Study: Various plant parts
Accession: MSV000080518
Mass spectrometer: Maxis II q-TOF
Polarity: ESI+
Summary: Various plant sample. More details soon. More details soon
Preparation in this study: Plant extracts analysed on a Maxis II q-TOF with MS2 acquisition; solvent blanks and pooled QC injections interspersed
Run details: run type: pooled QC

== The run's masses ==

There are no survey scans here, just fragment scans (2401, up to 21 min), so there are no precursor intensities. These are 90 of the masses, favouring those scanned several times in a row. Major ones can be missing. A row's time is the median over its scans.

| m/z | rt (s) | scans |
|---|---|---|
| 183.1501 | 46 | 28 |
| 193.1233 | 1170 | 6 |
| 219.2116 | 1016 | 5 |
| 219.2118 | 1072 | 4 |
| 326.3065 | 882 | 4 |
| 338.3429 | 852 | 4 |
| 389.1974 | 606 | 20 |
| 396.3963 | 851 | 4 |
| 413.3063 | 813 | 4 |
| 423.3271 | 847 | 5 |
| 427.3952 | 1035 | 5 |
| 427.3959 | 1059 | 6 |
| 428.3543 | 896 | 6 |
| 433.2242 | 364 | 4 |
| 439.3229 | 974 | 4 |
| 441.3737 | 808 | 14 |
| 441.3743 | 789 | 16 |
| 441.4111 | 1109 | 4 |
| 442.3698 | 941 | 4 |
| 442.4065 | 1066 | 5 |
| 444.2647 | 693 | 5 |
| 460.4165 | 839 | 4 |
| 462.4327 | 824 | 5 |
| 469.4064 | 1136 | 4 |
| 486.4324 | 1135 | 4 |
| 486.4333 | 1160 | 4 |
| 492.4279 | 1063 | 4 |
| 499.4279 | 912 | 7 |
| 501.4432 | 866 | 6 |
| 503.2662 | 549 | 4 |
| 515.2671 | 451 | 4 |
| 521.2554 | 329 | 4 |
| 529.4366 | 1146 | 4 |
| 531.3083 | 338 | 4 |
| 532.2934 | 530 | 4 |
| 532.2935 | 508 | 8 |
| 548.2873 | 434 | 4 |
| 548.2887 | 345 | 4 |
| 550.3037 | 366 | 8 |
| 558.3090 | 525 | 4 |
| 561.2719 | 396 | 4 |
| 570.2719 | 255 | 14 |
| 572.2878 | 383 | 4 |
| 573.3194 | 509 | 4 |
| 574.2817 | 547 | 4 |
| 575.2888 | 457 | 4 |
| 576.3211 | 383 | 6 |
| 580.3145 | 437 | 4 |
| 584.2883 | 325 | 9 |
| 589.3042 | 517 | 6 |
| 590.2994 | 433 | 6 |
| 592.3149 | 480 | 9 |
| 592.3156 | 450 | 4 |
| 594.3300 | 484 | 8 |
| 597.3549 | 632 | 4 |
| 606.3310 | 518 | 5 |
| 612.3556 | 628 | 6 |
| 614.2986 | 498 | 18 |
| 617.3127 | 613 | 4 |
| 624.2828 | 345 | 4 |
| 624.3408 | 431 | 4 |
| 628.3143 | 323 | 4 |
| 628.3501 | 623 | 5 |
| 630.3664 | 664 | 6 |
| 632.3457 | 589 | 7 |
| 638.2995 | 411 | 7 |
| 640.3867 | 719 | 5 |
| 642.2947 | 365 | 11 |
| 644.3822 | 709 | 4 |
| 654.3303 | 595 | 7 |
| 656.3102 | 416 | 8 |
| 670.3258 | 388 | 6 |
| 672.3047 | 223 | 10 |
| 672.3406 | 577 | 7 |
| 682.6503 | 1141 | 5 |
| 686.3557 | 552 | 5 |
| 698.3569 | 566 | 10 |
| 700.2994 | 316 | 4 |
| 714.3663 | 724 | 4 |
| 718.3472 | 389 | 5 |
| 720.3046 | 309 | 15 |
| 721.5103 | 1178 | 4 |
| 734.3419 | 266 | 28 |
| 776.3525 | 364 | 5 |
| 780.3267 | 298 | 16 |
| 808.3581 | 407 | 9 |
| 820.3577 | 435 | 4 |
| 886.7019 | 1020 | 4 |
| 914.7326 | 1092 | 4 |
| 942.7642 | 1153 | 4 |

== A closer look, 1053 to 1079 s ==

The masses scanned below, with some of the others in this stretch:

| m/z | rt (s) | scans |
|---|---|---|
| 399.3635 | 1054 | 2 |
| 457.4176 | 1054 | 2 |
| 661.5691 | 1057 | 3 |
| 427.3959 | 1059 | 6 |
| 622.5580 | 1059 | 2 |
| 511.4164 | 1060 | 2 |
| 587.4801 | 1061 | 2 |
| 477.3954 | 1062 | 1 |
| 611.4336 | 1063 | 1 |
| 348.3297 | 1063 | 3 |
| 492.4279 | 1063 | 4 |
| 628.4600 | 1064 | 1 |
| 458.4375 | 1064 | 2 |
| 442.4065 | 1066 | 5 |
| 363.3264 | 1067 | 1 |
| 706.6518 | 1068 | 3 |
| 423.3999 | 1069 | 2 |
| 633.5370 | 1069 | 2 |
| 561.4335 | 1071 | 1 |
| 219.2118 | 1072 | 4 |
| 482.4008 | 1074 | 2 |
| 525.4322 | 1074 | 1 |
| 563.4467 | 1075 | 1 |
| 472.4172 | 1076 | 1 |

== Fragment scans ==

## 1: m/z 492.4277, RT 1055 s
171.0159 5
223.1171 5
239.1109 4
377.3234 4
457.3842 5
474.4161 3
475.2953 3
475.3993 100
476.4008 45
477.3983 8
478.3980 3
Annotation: Candidate ion formulas, none certain: C27H58NO6+, score 0.76. If C27H58NO6+: fragments: 475.3993 C27H55O6+, 457.3842 C27H53O5+, 377.3234 C21H45O5+, 223.1171 C9H19O6+. Neutral losses: NH3 to 475.3993.

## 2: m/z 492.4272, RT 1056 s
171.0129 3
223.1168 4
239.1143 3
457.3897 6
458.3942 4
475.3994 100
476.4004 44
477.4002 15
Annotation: Neutral losses: NH3 to 475.3994.

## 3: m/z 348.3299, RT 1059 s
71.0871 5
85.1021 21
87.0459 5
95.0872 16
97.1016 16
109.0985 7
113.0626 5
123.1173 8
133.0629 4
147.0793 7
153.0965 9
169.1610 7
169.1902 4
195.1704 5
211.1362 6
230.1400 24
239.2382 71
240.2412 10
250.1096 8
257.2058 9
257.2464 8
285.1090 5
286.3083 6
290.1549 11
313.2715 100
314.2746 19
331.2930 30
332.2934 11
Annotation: Fragments with one fitting formula: 123.1173 C9H15+, 97.1016 C7H13+, 95.0872 C7H11+, 85.1021 C6H13+.

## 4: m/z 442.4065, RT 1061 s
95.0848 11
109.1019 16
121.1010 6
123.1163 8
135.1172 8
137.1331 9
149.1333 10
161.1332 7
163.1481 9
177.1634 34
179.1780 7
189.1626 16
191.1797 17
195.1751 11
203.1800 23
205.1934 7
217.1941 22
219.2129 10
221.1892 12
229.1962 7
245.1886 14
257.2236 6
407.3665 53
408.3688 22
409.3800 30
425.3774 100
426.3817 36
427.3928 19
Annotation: C30H52NO+; most likely C30H48O as [M+NH4]+. No structure assigned. A better scan would help confirm this. Confidence 0.78.
Annotated peaks: 95.0848 C7H11+ | 109.1019 C8H13+ | 121.1010 C9H13+ | 123.1163 C9H15+ | 135.1172 C10H15+ | 137.1331 C10H17+ | 149.1333 C11H17+ | 161.1332 C12H17+ | 163.1481 C12H19+ | 177.1634 C13H21+ | 179.1780 C13H23+ | 189.1626 C14H21+ | 191.1797 C14H23+ | 195.1751 C13H23O+ | 203.1800 C15H23+ | 205.1934 C15H25+ | 217.1941 C16H25+ | 219.2129 C16H27+ | 221.1892 C15H25O+ | 229.1962 C17H25+ | 245.1886 C17H25O+ | 257.2236 C19H29+ | 407.3665 C30H47+ (H2O + NH3 lost) | 425.3774 C30H49O+ (NH3 lost)

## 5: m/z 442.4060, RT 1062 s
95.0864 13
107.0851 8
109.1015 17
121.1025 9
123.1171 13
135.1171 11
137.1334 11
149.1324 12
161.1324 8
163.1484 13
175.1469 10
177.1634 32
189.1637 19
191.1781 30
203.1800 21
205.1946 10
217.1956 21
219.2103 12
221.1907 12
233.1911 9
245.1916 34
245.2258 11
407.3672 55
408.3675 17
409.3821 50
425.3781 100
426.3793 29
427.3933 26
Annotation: C30H52NO+; most likely C30H48O as [M+NH4]+. No structure assigned. A better scan would help confirm this. Confidence 0.75.
Annotated peaks: 95.0864 C7H11+ | 107.0851 C8H11+ | 109.1015 C8H13+ | 121.1025 C9H13+ | 123.1171 C9H15+ | 135.1171 C10H15+ | 137.1334 C10H17+ | 149.1324 C11H17+ | 161.1324 C12H17+ | 163.1484 C12H19+ | 175.1469 C13H19+ | 177.1634 C13H21+ | 189.1637 C14H21+ | 191.1781 C14H23+ | 203.1800 C15H23+ | 205.1946 C15H25+ | 217.1956 C16H25+ | 219.2103 C16H27+ | 221.1907 C15H25O+ | 233.1911 C16H25O+ | 245.1916 C17H25O+ | 245.2258 C18H29+ | 407.3672 C30H47+ (H2O + NH3 lost) | 425.3781 C30H49O+ (NH3 lost)

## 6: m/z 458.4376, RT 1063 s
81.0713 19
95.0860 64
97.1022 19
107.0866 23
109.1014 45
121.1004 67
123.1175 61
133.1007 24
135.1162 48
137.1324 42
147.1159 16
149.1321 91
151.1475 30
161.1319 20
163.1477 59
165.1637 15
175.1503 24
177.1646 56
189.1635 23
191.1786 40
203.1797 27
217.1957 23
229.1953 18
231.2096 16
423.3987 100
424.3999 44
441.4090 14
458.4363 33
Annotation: C31H56NO+; most likely C31H52O as [M+NH4]+. No structure assigned. A better scan would help confirm this. Confidence 0.81.
Annotated peaks: 81.0713 C6H9+ | 95.0860 C7H11+ | 97.1022 C7H13+ | 107.0866 C8H11+ | 109.1014 C8H13+ | 121.1004 C9H13+ | 123.1175 C9H15+ | 133.1007 C10H13+ | 135.1162 C10H15+ | 137.1324 C10H17+ | 147.1159 C11H15+ | 149.1321 C11H17+ | 151.1475 C11H19+ | 161.1319 C12H17+ | 163.1477 C12H19+ | 165.1637 C12H21+ | 177.1646 C13H21+ | 189.1635 C14H21+ | 191.1786 C14H23+ | 203.1797 C15H23+ | 217.1957 C16H25+ | 229.1953 C17H25+ | 231.2096 C17H27+ | 423.3987 C31H51+ (H2O + NH3 lost) | 441.4090 C31H53O+ (NH3 lost) | 458.4363 C31H56NO+ precursor

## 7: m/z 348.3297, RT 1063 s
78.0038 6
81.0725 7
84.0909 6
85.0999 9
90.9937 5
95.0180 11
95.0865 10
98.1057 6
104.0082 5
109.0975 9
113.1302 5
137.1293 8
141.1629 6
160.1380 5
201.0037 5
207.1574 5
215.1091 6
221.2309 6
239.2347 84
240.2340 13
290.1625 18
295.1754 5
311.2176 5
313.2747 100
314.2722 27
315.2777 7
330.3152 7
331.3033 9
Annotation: Candidate ion formulas, none certain: C23H42NO+, score 0.69. Top candidate: [M+H]+ of C23H41NO. If C23H42NO+: peaks explained: 330.3152 C23H40N+, 240.2340 C15H30NO+, 239.2347 C16H31O+, 141.1629 C10H21+, 95.0865 C7H11+, 85.0999 C6H13+.

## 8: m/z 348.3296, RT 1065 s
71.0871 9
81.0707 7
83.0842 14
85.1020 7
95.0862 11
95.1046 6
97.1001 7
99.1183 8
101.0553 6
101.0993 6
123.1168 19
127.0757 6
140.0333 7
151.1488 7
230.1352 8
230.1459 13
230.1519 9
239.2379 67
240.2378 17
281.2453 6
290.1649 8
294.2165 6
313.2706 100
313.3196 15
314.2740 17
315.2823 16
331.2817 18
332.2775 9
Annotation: Best ion formula, uncertain: C23H42NO+. The call may need more than this one scan. Much of the strong signal is not assigned to this ion.

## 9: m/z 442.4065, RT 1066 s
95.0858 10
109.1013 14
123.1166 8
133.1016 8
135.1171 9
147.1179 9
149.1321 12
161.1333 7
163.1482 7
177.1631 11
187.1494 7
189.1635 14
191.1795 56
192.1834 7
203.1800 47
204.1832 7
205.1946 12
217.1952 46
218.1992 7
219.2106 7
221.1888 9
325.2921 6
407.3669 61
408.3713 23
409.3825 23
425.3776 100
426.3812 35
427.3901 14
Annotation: Candidate ion formulas, none certain: C30H52NO+, score 0.84. Top candidate: [M+H]+ of C30H51NO. If C30H52NO+: fragments: 425.3776 C30H49O+, 407.3669 C30H47+, 325.2921 C24H37+, 221.1888 C15H25O+, 219.2106 C16H27+, 217.1952 C16H25+, 205.1946 C15H25+, 203.1800 C15H23+, 191.1795 C14H23+, 189.1635 C14H21+, 187.1494 C14H19+, 177.1631 C13H21+, 163.1482 C12H19+, 161.1333 C12H17+, 149.1321 C11H17+, 147.1179 C11H15+, 135.1171 C10H15+, 133.1016 C10H13+, 123.1166 C9H15+, 109.1013 C8H13+, 95.0858 C7H11+. Neutral losses: NH3 to 425.3776, H2O + NH3 to 407.3669.

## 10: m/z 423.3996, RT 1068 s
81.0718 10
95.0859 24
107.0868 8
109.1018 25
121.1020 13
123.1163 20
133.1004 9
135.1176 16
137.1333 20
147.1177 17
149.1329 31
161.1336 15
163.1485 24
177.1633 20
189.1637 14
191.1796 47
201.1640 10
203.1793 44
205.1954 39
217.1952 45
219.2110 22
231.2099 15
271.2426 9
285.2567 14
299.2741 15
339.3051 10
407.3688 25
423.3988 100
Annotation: Best ion formula, uncertain: C31H51+. A better scan would help confirm this. Confidence 0.79.
Annotated peaks: 95.0859 C7H11+ | 107.0868 C8H11+ | 109.1018 C8H13+ | 121.1020 C9H13+ | 123.1163 C9H15+ | 133.1004 C10H13+ | 135.1176 C10H15+ | 137.1333 C10H17+ | 147.1177 C11H15+ | 149.1329 C11H17+ | 161.1336 C12H17+ | 163.1485 C12H19+ | 177.1633 C13H21+ | 189.1637 C14H21+ | 191.1796 C14H23+ | 201.1640 C15H21+ | 203.1793 C15H23+ | 205.1954 C15H25+ | 217.1952 C16H25+ | 219.2110 C16H27+ | 231.2099 C17H27+ | 271.2426 C20H31+ | 285.2567 C21H33+ | 299.2741 C22H35+ | 339.3051 C25H39+ (C6H12 lost) | 407.3688 C30H47+ (CH4 lost) | 423.3988 C31H51+ precursor

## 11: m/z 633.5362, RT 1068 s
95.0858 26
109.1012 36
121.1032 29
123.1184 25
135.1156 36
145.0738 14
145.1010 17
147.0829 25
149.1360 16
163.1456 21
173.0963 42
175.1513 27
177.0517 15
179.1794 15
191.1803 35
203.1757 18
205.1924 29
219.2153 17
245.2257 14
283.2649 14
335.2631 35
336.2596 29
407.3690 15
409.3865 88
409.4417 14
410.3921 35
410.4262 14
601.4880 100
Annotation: Fragments with one fitting formula: 123.1184 C9H15+.

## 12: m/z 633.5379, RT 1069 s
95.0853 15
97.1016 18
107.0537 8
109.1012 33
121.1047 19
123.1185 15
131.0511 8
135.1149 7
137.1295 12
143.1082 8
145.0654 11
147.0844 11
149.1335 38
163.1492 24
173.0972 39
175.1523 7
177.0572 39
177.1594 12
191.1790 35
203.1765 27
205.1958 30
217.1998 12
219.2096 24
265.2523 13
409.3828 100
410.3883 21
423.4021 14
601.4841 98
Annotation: Best ion formula, uncertain: C40H73O5+. A better scan would help confirm this.

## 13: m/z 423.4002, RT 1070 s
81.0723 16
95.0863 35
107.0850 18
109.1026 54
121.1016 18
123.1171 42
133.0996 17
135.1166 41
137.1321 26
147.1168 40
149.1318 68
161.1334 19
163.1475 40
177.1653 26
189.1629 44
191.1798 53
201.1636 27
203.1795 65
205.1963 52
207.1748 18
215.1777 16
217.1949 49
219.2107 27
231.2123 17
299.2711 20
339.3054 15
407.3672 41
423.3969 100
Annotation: Best ion formula, uncertain: C31H51+. A better scan would help confirm this. Confidence 0.80.
Annotated peaks: 95.0863 C7H11+ | 107.0850 C8H11+ | 109.1026 C8H13+ | 121.1016 C9H13+ | 123.1171 C9H15+ | 133.0996 C10H13+ | 135.1166 C10H15+ | 137.1321 C10H17+ | 147.1168 C11H15+ | 149.1318 C11H17+ | 161.1334 C12H17+ | 163.1475 C12H19+ | 177.1653 C13H21+ | 189.1629 C14H21+ | 191.1798 C14H23+ | 201.1636 C15H21+ | 203.1795 C15H23+ | 205.1963 C15H25+ | 215.1777 C16H23+ | 217.1949 C16H25+ | 219.2107 C16H27+ | 231.2123 C17H27+ | 299.2711 C22H35+ | 339.3054 C25H39+ (C6H12 lost) | 407.3672 C30H47+ (CH4 lost) | 423.3969 C31H51+ precursor

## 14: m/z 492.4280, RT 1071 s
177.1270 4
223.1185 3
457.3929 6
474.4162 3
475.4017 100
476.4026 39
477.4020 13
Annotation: Candidate ion formulas, none certain: C27H58NO6+, score 0.78. If C27H58NO6+: assigned product ions: 475.4017 C27H55O6+, 457.3929 C27H53O5+, 177.1270 C12H17O+. Neutral losses: NH3 to 475.4017.

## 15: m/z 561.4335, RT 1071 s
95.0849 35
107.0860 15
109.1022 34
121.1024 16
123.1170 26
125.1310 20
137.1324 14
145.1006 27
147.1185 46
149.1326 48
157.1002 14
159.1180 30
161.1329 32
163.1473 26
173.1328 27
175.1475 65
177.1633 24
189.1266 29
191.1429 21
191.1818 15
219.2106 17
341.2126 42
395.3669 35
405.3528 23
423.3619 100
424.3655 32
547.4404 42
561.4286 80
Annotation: Candidate ion formulas, none certain: C38H57O3+, score 0.16. Fragments with one fitting formula: 125.1310 C9H17+, 121.1024 C9H13+, 109.1022 C8H13+, 107.0860 C8H11+.

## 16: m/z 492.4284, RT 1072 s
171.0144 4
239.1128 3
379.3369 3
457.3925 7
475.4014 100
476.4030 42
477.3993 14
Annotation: Candidate ion formulas, none certain: C27H58NO6+, score 0.66. If C27H58NO6+: assigned product ions: 475.4014 C27H55O6+, 457.3925 C27H53O5+. Neutral losses: NH3 to 475.4014.

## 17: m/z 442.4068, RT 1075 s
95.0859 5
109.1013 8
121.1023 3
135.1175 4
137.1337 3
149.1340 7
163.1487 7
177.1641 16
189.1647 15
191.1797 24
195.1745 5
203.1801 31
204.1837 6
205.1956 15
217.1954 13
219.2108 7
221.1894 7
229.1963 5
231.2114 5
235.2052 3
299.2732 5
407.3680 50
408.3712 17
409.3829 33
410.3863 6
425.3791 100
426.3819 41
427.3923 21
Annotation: Best ion formula, uncertain: C31H53O+. What was isolated is the M+1 isotope of that ion. Confidence 0.54.

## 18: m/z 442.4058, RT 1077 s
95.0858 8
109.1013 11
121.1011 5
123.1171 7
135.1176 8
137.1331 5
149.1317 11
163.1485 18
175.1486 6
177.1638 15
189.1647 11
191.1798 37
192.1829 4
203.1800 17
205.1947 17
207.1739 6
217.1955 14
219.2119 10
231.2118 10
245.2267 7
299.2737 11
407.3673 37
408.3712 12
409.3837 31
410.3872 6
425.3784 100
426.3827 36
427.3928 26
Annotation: C30H52NO+; most likely C30H48O as [M+NH4]+. No structure assigned. A better scan would help confirm this. Confidence 0.86.
Annotated peaks: 95.0858 C7H11+ | 109.1013 C8H13+ | 121.1011 C9H13+ | 123.1171 C9H15+ | 135.1176 C10H15+ | 137.1331 C10H17+ | 149.1317 C11H17+ | 163.1485 C12H19+ | 175.1486 C13H19+ | 177.1638 C13H21+ | 189.1647 C14H21+ | 191.1798 C14H23+ | 203.1800 C15H23+ | 205.1947 C15H25+ | 207.1739 C14H23O+ | 217.1955 C16H25+ | 219.2119 C16H27+ | 231.2118 C17H27+ | 245.2267 C18H29+ | 299.2737 C22H35+ | 407.3673 C30H47+ (H2O + NH3 lost) | 425.3784 C30H49O+ (NH3 lost)

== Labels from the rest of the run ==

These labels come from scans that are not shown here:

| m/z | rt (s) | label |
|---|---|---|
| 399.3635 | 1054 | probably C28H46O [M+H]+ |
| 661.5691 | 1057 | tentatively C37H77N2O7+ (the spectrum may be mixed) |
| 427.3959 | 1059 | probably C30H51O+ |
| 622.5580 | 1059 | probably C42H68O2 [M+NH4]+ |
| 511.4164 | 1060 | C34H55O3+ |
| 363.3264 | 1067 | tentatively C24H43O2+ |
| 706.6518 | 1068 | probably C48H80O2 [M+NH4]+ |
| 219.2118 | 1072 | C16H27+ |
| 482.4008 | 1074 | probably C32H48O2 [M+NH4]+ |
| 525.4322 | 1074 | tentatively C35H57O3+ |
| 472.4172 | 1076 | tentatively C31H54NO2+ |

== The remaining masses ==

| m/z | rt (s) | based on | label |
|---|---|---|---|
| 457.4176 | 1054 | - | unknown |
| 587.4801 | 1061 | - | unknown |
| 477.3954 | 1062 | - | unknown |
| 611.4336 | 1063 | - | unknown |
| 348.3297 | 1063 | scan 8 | tentatively C23H42NO+ (the spectrum may be mixed) |
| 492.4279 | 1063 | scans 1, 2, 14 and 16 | unknown |
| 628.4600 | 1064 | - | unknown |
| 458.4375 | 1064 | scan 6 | probably C31H52O [M+NH4]+ |
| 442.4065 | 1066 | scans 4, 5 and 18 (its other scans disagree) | probably C30H48O [M+NH4]+ |
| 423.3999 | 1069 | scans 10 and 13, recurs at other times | tentatively C31H51+ (perhaps background, or a peak's tail) |
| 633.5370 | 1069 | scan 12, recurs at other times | tentatively C40H73O5+ (perhaps background, or a peak's tail) |
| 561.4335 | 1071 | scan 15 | unknown |
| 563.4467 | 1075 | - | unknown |